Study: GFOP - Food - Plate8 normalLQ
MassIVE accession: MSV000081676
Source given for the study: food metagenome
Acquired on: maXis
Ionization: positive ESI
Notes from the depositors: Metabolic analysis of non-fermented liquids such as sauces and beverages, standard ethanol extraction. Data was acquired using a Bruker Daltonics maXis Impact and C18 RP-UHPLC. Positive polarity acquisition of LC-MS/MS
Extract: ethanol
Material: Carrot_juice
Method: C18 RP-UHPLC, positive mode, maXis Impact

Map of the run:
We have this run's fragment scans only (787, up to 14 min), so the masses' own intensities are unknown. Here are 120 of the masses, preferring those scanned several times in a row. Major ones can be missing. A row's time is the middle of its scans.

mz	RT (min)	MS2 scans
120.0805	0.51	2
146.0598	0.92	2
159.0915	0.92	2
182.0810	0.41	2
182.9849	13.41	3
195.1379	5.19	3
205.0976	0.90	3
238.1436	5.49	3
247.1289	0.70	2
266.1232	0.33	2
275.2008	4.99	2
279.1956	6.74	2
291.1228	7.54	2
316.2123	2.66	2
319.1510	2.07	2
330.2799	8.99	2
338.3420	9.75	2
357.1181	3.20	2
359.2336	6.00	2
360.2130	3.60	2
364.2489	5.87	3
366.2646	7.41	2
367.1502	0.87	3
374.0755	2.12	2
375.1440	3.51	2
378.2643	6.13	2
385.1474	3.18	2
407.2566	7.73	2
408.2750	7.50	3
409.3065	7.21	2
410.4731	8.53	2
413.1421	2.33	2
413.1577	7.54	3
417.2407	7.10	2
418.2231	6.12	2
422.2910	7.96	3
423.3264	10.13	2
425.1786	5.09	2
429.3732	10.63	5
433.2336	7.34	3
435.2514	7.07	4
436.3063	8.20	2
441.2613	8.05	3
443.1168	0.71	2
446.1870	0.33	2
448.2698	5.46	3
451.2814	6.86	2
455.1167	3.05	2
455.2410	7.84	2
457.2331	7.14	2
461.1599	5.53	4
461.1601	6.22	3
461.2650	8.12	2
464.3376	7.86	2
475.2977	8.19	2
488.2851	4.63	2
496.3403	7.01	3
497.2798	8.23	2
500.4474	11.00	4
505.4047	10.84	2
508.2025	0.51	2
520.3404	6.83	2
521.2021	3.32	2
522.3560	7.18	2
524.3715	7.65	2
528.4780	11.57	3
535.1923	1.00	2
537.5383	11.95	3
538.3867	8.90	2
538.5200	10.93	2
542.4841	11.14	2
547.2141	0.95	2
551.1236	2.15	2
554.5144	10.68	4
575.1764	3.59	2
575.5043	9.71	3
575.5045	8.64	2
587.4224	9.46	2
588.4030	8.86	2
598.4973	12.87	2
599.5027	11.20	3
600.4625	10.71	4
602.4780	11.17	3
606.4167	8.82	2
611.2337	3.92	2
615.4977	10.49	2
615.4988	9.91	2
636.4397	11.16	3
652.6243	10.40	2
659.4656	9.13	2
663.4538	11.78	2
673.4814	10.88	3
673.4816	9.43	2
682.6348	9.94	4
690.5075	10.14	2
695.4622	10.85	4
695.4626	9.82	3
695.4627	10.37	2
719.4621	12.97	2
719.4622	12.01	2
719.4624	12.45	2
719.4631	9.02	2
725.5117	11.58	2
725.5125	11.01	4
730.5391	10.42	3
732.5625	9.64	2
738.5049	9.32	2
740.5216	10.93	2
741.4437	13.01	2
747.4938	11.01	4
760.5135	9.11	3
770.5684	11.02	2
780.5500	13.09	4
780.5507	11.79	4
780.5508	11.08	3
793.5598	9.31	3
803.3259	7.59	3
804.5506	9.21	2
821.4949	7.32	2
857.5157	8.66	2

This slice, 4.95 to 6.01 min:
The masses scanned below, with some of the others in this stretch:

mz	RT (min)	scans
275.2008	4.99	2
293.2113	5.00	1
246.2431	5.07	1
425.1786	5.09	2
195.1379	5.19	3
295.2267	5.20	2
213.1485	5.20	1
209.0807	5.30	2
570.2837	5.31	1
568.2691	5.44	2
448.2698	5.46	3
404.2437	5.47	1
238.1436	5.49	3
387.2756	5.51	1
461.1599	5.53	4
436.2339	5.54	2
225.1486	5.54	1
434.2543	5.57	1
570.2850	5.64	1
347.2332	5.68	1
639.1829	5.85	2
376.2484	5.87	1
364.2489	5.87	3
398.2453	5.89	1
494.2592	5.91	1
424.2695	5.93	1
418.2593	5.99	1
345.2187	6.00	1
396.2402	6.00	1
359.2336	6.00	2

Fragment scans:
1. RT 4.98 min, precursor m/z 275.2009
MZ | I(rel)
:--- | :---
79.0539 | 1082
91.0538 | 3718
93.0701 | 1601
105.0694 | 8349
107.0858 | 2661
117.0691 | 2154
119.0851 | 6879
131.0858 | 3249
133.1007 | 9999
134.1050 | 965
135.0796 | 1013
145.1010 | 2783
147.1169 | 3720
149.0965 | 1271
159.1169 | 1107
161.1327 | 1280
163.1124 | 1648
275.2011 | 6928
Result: Composition C18H27O2+; not identified further. (p = 1.00). Likely class: Fatty Acyls.
Assigned peaks: 275.2011: C18H27O2+ precursor; 163.1124: C11H15O+; 161.1327: C12H17+; 159.1169: C12H15+; 149.0965: C10H13O+; 147.1169: C11H15+; 145.1010: C11H13+; 135.0796: C9H11O+; 133.1007: C10H13+; 131.0858: C10H11+; 119.0851: C9H11+; 117.0691: C9H9+; 107.0858: C8H11+; 105.0694: C8H9+; 93.0701: C7H9+; 91.0538: C7H7+; 79.0539: C6H7+

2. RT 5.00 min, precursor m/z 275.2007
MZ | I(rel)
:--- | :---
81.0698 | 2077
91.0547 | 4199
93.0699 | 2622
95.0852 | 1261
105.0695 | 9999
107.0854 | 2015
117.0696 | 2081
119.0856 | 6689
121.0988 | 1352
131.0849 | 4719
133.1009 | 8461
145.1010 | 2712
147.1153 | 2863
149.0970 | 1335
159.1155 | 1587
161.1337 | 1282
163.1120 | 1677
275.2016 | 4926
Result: Composition C18H27O2+; not identified further. (p = 1.00). Likely class: Fatty Acyls.
Assigned peaks: 275.2016: C18H27O2+ precursor; 163.1120: C11H15O+; 145.1010: C11H13+; 133.1009: C10H13+; 131.0849: C10H11+; 119.0856: C9H11+; 117.0696: C9H9+; 107.0854: C8H11+; 105.0695: C8H9+; 95.0852: C7H11+; 93.0699: C7H9+; 91.0547: C7H7+; 81.0698: C6H9+

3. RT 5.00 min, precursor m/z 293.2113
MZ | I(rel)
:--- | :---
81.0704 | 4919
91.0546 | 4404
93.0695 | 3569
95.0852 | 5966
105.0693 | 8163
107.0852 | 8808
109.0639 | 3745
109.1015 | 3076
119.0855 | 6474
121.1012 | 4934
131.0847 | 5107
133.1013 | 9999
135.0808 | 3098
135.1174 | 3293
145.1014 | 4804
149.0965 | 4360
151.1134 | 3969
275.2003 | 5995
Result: C18H29O3+; most likely C18H28O3 as [M+H]+. No structure assigned. (p = 0.76).
Assigned peaks: 275.2003: C18H27O2+ loss of H2O; 149.0965: C10H13O+; 145.1014: C11H13+; 135.1174: C10H15+; 135.0808: C9H11O+; 133.1013: C10H13+; 131.0847: C10H11+; 121.1012: C9H13+; 119.0855: C9H11+; 109.1015: C8H13+; 109.0639: C7H9O+; 107.0852: C8H11+; 105.0693: C8H9+; 95.0852: C7H11+; 93.0695: C7H9+; 91.0546: C7H7+; 81.0704: C6H9+

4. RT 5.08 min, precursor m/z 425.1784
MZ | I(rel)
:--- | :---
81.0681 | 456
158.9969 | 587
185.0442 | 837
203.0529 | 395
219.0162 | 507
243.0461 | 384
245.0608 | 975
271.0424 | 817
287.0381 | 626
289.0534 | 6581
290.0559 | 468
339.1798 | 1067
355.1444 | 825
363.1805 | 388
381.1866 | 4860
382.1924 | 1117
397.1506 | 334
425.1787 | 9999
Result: [M+Na]+ of C19H30O9; a weak lead is C=CC(C)(CCC=C(C)C)OC1OC(COC(=O)CC(=O)O)C(O)C(O)C1O or something close to it. (p = 0.50).
Assigned peaks: 425.1787: C19H30NaO9+ precursor; 381.1866: C18H30NaO7+ loss of CO2; 339.1798: C18H27O6+ loss of CH3NaO3; 289.0534: C9H14NaO9+; 271.0424: C9H12NaO8+; 243.0461: C8H12NaO7+; 203.0529: C6H12NaO6+; 185.0442: C8H9O5+
Structure candidates for C19H30O9 [M+Na]+, most likely first: C=CC(C)(CCC=C(C)C)OC1OC(COC(=O)CC(=O)O)C(O)C(O)C1O: 0.40; CC(C)=CCCC(C)=CCOC1OC(COC(=O)CC(=O)O)C(O)C(O)C1O: 0.19; other: 0.41

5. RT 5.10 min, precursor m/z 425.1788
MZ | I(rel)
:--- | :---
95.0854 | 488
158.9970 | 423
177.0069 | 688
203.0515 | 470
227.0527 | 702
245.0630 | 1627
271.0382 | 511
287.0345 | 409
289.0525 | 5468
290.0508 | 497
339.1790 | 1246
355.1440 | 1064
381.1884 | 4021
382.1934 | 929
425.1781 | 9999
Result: C19H30NaO9+; most likely C19H30O9 as [M+Na]+. No structure assigned. (p = 0.96).
Assigned peaks: 425.1781: C19H30NaO9+ precursor; 381.1884: C18H30NaO7+ loss of CO2; 289.0525: C9H14NaO9+; 245.0630: C8H14NaO7+; 227.0527: C8H12NaO6+; 203.0515: C6H12NaO6+; 95.0854: C7H11+
Structure candidates for C19H30O9 [M+Na]+, most likely first: C=CC(C)(CCC=C(C)C)OC1OC(COC(=O)CC(=O)O)C(O)C(O)C1O: 0.40; CC(C)=CCCC(C)=CCOC1OC(COC(=O)CC(=O)O)C(O)C(O)C1O: 0.19; other: 0.41

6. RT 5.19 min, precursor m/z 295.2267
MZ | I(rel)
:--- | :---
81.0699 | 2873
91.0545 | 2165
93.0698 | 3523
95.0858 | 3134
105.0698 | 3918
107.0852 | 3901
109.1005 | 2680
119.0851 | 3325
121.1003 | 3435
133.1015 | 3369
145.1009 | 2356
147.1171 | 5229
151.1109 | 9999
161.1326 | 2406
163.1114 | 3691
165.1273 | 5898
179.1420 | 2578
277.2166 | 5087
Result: Composition C18H31O3+; not identified further. (p = 1.00).
Assigned peaks: 277.2166: C18H29O2+ loss of H2O; 179.1420: C12H19O+; 165.1273: C11H17O+; 163.1114: C11H15O+; 161.1326: C12H17+; 151.1109: C10H15O+; 147.1171: C11H15+; 145.1009: C11H13+; 133.1015: C10H13+; 121.1003: C9H13+; 119.0851: C9H11+; 109.1005: C8H13+; 107.0852: C8H11+; 105.0698: C8H9+; 95.0858: C7H11+; 93.0698: C7H9+; 91.0545: C7H7+; 81.0699: C6H9+

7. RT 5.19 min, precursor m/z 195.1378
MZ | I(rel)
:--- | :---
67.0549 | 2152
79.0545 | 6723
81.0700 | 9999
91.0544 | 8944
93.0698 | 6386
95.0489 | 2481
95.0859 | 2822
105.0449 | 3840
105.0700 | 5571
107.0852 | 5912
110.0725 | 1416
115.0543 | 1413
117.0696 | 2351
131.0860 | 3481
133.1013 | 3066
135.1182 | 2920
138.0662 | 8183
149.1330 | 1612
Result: Composition C12H19O2+; not identified further. (p = 1.00).
Assigned peaks: 149.1330: C11H17+ loss of CH2O2; 133.1013: C10H13+ loss of C2H6O2; 131.0860: C10H11+; 117.0696: C9H9+; 115.0543: C9H7+; 107.0852: C8H11+ loss of C4H8O2; 105.0700: C8H9+ loss of C4H10O2; 95.0859: C7H11+; 95.0489: C6H7O+; 93.0698: C7H9+; 91.0544: C7H7+; 81.0700: C6H9+; 79.0545: C6H7+; 67.0549: C5H7+

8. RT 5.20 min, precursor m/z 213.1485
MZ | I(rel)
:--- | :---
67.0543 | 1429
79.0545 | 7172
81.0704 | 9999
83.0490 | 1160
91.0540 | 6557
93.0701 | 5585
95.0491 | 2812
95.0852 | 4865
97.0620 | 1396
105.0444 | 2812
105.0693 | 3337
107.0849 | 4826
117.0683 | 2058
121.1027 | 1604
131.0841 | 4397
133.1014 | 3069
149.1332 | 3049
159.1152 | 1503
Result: Composition C12H21O3+; not identified further. (p = 1.00).
Assigned peaks: 149.1332: C11H17+ loss of CH2O2 + H2O; 133.1014: C10H13+; 107.0849: C8H11+; 105.0693: C8H9+; 95.0852: C7H11+; 95.0491: C6H7O+; 93.0701: C7H9+; 91.0540: C7H7+; 83.0490: C5H7O+; 81.0704: C6H9+; 79.0545: C6H7+; 67.0543: C5H7+
Structure candidates for C12H22O4 [M+H-H2O]+, most likely first: Dodecanedioic acid, O=C(O)CCCCCCCCCCC(=O)O: 0.13; other: 0.87

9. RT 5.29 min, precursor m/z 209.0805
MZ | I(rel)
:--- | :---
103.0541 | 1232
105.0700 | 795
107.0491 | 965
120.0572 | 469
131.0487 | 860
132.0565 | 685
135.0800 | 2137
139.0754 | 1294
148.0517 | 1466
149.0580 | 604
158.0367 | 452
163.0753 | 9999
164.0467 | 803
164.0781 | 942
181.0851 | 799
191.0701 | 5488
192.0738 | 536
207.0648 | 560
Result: C11H13O4+; most likely C11H12O4 as [M+H]+. No structure assigned. (p = 0.99). Likely class: Benzopyrans.
Assigned peaks: 191.0701: C11H11O3+ loss of H2O; 181.0851: C10H13O3+ loss of CO; 163.0753: C10H11O2+ loss of CH2O2; 148.0517: C9H8O2+•; 139.0754: C8H11O2+ loss of C3H2O2; 135.0800: C9H11O+ loss of C2H2O3; 131.0487: C9H7O+ loss of C2H6O3; 107.0491: C7H7O+; 105.0700: C8H9+; 103.0541: C8H7+
Structure candidates for C11H12O4 [M+H]+, most likely first: 6-Methoxymellein, COc1cc(O)c2c(c1)CC(C)OC2=O: 0.06; 8-hydroxy-6-methoxy-5-methyl-3,4-dihydroisochromen-1-one, COc1cc(O)c2c(c1C)CCOC2=O: 0.04; other: 0.90

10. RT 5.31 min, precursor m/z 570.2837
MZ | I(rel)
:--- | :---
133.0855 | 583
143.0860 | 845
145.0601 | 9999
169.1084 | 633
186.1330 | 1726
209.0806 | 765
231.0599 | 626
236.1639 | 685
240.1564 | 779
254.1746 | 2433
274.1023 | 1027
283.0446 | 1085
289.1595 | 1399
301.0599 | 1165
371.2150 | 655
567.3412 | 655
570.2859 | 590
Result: Low-mass fragments fit 145.0601 C5H9N2O3+, 143.0860 C11H11+. No confident formula. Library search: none.

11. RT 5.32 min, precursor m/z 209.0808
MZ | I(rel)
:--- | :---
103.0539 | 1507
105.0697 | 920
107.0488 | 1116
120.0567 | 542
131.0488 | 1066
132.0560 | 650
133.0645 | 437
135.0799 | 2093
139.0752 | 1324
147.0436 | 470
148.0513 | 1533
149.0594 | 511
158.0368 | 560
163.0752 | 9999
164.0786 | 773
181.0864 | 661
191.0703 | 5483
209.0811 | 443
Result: C11H13O4+; most likely C11H12O4 as [M+H]+. No structure assigned. (p = 0.99). Likely class: Benzopyrans.
Assigned peaks: 209.0811: C11H13O4+ precursor; 191.0703: C11H11O3+ loss of H2O; 181.0864: C10H13O3+ loss of CO; 163.0752: C10H11O2+ loss of CH2O2; 149.0594: C9H9O2+ loss of C2H4O2; 148.0513: C9H8O2+•; 147.0436: C9H7O2+ loss of C2H6O2; 139.0752: C8H11O2+ loss of C3H2O2; 135.0799: C9H11O+ loss of C2H2O3; 133.0645: C9H9O+ loss of C2H4O3; 131.0488: C9H7O+ loss of C2H6O3; 107.0488: C7H7O+; 105.0697: C8H9+; 103.0539: C8H7+
Structure candidates for C11H12O4 [M+H]+, most likely first: 6-Methoxymellein, COc1cc(O)c2c(c1)CC(C)OC2=O: 0.06; 8-hydroxy-6-methoxy-5-methyl-3,4-dihydroisochromen-1-one, COc1cc(O)c2c(c1C)CCOC2=O: 0.04; other: 0.90

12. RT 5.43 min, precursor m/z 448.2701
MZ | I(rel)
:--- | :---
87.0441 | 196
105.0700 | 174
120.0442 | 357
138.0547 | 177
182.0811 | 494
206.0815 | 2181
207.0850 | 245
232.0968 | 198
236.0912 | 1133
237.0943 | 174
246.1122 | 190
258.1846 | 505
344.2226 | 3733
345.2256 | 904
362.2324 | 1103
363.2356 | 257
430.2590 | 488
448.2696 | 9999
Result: Ion formula probably C25H38NO6+. (p = 0.69).
Assigned peaks: 448.2696: C25H38NO6+ precursor; 430.2590: C25H36NO5+ loss of H2O; 362.2324: C21H32NO4+ loss of C4H6O2; 344.2226: C21H30NO3+; 258.1846: C17H24NO+; 246.1122: C14H16NO3+; 236.0912: C12H14NO4+; 232.0968: C13H14NO3+; 206.0815: C11H12NO3+; 182.0811: C9H12NO3+; 138.0547: C7H8NO2+; 120.0442: C7H6NO+; 105.0700: C8H9+; 87.0441: C4H7O2+

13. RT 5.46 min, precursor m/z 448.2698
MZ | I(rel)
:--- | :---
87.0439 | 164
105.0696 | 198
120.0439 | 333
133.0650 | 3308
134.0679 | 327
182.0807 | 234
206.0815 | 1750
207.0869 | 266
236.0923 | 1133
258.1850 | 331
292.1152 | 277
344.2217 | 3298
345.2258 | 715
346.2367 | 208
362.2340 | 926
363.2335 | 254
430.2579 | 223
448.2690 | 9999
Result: Ion formula probably C25H38NO6+. (p = 0.69).
Assigned peaks: 448.2690: C25H38NO6+ precursor; 430.2579: C25H36NO5+ loss of H2O; 346.2367: C21H32NO3+; 344.2217: C21H30NO3+; 258.1850: C17H24NO+; 236.0923: C12H14NO4+; 206.0815: C11H12NO3+; 182.0807: C9H12NO3+; 133.0650: C9H9O+; 120.0439: C7H6NO+; 105.0696: C8H9+; 87.0439: C4H7O2+

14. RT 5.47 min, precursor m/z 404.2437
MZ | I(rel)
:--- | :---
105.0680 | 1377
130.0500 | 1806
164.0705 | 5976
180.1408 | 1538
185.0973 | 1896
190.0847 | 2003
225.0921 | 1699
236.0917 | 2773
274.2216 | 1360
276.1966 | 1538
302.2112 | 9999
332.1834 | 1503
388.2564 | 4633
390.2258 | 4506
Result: Ion formula probably C23H34NO5+. (p = 0.75).
Assigned peaks: 390.2258: C22H32NO5+ loss of CH2; 302.2112: C19H28NO2+; 276.1966: C17H26NO2+; 236.0917: C12H14NO4+; 164.0705: C9H10NO2+; 130.0500: C5H8NO3+

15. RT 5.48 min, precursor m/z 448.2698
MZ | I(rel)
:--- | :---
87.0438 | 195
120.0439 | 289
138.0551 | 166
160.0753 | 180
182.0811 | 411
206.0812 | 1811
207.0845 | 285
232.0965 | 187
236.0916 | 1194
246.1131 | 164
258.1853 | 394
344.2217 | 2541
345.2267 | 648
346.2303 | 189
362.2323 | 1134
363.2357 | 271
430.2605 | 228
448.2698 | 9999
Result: Ion formula probably C25H38NO6+. (p = 0.69).
Assigned peaks: 448.2698: C25H38NO6+ precursor; 362.2323: C21H32NO4+ loss of C4H6O2; 344.2217: C21H30NO3+; 258.1853: C17H24NO+; 246.1131: C14H16NO3+; 236.0916: C12H14NO4+; 232.0965: C13H14NO3+; 206.0812: C11H12NO3+; 182.0811: C9H12NO3+; 160.0753: C10H10NO+; 138.0551: C7H8NO2+; 120.0439: C7H6NO+; 87.0438: C4H7O2+

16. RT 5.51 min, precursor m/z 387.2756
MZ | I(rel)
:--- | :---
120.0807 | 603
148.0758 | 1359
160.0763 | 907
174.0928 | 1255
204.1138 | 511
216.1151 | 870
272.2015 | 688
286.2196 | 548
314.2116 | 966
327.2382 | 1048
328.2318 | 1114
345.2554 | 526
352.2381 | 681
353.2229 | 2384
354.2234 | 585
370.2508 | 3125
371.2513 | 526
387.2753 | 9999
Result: Neutral losses: H2O + NH3 to 352.2381. Low-mass fragments fit 120.0807 C8H10N+. Often a marker: 120.0807 (phenylalanine immonium); isomers are possible. No confident formula. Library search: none.

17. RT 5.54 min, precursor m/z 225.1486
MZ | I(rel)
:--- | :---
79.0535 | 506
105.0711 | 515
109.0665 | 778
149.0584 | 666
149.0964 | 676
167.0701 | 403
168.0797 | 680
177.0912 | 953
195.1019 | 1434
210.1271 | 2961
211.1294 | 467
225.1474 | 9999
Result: Ion formula probably C13H21O3+. This spectrum alone may not be enough to confirm it.

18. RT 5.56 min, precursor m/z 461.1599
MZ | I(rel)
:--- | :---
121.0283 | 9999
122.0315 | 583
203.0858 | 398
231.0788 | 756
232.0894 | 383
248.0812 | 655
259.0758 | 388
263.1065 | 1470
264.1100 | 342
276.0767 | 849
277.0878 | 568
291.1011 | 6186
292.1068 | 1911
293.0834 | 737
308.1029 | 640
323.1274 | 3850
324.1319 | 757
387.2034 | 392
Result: C27H25O7+; most likely C27H24O7 as [M+H]+. No structure assigned. (p = 0.82).
Assigned peaks: 323.1274: C20H19O4+; 291.1011: C19H15O3+; 263.1065: C18H15O2+; 121.0283: C7H5O2+

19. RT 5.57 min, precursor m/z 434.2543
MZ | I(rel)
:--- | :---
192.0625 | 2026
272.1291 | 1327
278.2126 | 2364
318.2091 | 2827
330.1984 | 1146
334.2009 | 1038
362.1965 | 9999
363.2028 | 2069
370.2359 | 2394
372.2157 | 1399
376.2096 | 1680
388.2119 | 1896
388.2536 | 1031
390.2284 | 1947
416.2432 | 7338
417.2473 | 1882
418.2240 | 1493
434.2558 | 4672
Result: Ion formula probably C24H36NO6+. (p = 0.76).
Assigned peaks: 434.2558: C24H36NO6+ precursor; 416.2432: C24H34NO5+ loss of H2O; 390.2284: C22H32NO5+ loss of C2H4O; 388.2119: C22H30NO5+ loss of C2H6O; 372.2157: C22H30NO4+ loss of C2H6O2; 370.2359: C23H32NO3+ loss of CH2O2 + H2O; 362.1965: C20H28NO5+ loss of C4H8O; 334.2009: C19H28NO4+; 272.1291: C16H18NO3+

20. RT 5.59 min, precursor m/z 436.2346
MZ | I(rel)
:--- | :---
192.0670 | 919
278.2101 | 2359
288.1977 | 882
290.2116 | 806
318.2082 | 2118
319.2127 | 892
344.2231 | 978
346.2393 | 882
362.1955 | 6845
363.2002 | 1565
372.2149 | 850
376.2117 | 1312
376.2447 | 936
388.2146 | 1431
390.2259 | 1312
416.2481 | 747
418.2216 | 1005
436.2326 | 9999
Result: Ion formula probably C23H34NO7+. A better scan would help confirm this. (p = 0.73).
Assigned peaks: 436.2326: C23H34NO7+ precursor; 418.2216: C23H32NO6+ loss of H2O; 390.2259: C22H32NO5+ loss of CH2O2; 376.2117: C21H30NO5+ loss of C2H4O2; 372.2149: C22H30NO4+ loss of CH2O2 + H2O; 362.1955: C20H28NO5+ loss of C3H6O2; 344.2231: C21H30NO3+ loss of C2H4O4; 290.2116: C18H28NO2+; 278.2101: C17H28NO2+

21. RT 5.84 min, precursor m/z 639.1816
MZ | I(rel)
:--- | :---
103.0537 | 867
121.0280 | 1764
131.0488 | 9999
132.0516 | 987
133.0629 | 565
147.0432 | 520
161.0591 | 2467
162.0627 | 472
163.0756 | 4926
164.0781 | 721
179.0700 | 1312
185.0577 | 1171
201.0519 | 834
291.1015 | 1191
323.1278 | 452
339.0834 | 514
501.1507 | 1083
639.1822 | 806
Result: C34H32NaO11+; most likely C34H32O11 as [M+Na]+. No structure assigned. (p = 0.97). Likely class: Furanoid lignans.
Assigned peaks: 639.1822: C34H32NaO11+ precursor; 501.1507: C27H26NaO8+; 339.0834: C17H16NaO6+; 323.1278: C20H19O4+; 291.1015: C19H15O3+; 201.0519: C10H10NaO3+; 185.0577: C10H10NaO2+; 179.0700: C10H11O3+; 163.0756: C10H11O2+; 161.0591: C10H9O2+; 147.0432: C9H7O2+; 133.0629: C7H10NaO+; 131.0488: C9H7O+; 121.0280: C7H5O2+; 103.0537: C8H7+
Structure candidates for C34H32O11 [M+Na]+, most likely first: COc1cc(C(O)C(COC(=O)c2ccc(O)cc2)Oc2ccc(C=CCOC(=O)c3ccc(O)cc3)cc2OC)ccc1O (in silico): 0.16; COc1ccc(C(O)C(COC(=O)c2ccc(O)cc2)Oc2ccc(C=CCOC(=O)c3ccc(O)cc3)cc2OC)cc1O (in silico): 0.08; other: 0.76

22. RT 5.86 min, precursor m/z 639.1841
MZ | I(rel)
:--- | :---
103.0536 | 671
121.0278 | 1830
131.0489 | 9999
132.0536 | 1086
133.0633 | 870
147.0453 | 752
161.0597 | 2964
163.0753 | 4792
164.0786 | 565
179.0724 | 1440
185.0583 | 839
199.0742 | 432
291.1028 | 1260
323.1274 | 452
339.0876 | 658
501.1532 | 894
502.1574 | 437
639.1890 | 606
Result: C34H32NaO11+; most likely C34H32O11 as [M+Na]+. No structure assigned. (p = 0.97). Likely class: Furanoid lignans.
Assigned peaks: 639.1890: C34H32NaO11+ precursor; 339.0876: C19H15O6+; 323.1274: C20H19O4+; 199.0742: C13H11O2+; 163.0753: C10H11O2+; 161.0597: C10H9O2+; 131.0489: C9H7O+; 121.0278: C7H5O2+; 103.0536: C8H7+
Structure candidates for C34H32O11 [M+Na]+, most likely first: COc1cc(C(O)C(COC(=O)c2ccc(O)cc2)Oc2ccc(C=CCOC(=O)c3ccc(O)cc3)cc2OC)ccc1O (in silico): 0.16; COc1ccc(C(O)C(COC(=O)c2ccc(O)cc2)Oc2ccc(C=CCOC(=O)c3ccc(O)cc3)cc2OC)cc1O (in silico): 0.08; other: 0.76

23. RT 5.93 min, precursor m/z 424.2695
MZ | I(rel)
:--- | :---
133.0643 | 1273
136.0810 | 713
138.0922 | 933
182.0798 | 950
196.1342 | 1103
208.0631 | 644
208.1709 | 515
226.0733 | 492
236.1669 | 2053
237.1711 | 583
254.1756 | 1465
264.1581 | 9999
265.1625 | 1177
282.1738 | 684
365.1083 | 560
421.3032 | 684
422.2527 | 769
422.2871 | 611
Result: Ion formula probably C23H38NO6+. (p = 0.76).
Assigned peaks: 264.1581: C15H22NO3+; 254.1756: C14H24NO3+; 133.0643: C9H9O+

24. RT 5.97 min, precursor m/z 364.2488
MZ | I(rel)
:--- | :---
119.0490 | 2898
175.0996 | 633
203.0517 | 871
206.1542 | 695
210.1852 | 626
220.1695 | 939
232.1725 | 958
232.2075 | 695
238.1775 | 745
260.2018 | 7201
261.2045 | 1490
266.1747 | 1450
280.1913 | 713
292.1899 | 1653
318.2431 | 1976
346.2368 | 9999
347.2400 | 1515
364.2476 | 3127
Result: C21H34NO4+; most likely C21H33NO4 as [M+H]+. No structure assigned. (p = 0.78).
Assigned peaks: 364.2476: C21H34NO4+ precursor; 346.2368: C21H32NO3+ loss of H2O; 318.2431: C20H32NO2+ loss of CH2O2; 292.1899: C17H26NO3+ loss of C4H8O; 280.1913: C16H26NO3+ loss of C5H8O; 266.1747: C15H24NO3+ loss of C6H10O; 260.2018: C17H26NO+; 220.1695: C14H22NO+; 210.1852: C13H24NO+; 206.1542: C13H20NO+; 119.0490: C8H7O+
Structure candidates for C21H33NO4 [M+H]+, most likely first: CCCCCC(O)C=CC1=C(CC=CCCCC(=O)O)C(C)N(C)C1=O: 0.07; CCC#CCC(C)C(O)C=CC1CCC(=O)N1CCCCCCC(=O)O: 0.06; other: 0.87

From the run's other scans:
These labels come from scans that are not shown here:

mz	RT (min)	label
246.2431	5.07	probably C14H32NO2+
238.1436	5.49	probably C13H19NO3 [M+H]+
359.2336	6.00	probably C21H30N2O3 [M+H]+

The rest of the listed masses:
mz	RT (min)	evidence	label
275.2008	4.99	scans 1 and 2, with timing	probably [M+H-H2O]+ of the molecule that gives 293.2113 (C18H28O3)
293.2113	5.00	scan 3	probably C18H28O3 [M+H]+
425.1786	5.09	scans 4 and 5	tentatively C=CC(C)(CCC=C(C)C)OC1OC(COC(=O)CC(=O)O)C(O)C(O)C1O or an isomer, C19H30O9 [M+Na]+
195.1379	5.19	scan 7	C12H19O2+
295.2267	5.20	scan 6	C18H31O3+
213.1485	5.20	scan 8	C12H21O3+
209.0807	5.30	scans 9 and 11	probably C11H12O4 [M+H]+
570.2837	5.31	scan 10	unassigned
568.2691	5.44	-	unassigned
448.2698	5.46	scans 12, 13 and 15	tentatively C25H38NO6+
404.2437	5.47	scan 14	tentatively C23H34NO5+
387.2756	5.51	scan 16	unassigned
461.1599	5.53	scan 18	probably C27H24O7 [M+H]+
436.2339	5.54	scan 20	tentatively C23H34NO7+
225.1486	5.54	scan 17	tentatively C13H21O3+
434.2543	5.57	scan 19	tentatively C24H36NO6+
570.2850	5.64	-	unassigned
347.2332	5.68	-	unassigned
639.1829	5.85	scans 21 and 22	probably C34H32O11 [M+Na]+
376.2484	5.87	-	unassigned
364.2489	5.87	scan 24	probably C21H33NO4 [M+H]+
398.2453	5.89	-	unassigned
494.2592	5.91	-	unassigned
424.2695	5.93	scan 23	tentatively C23H38NO6+
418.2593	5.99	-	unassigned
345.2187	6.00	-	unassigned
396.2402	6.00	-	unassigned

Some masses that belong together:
- At 5.00 min, 2 masses probably come from one molecule, C18H28O3: 293.2113 [M+H]+ and 275.2008 [M+H-H2O]+.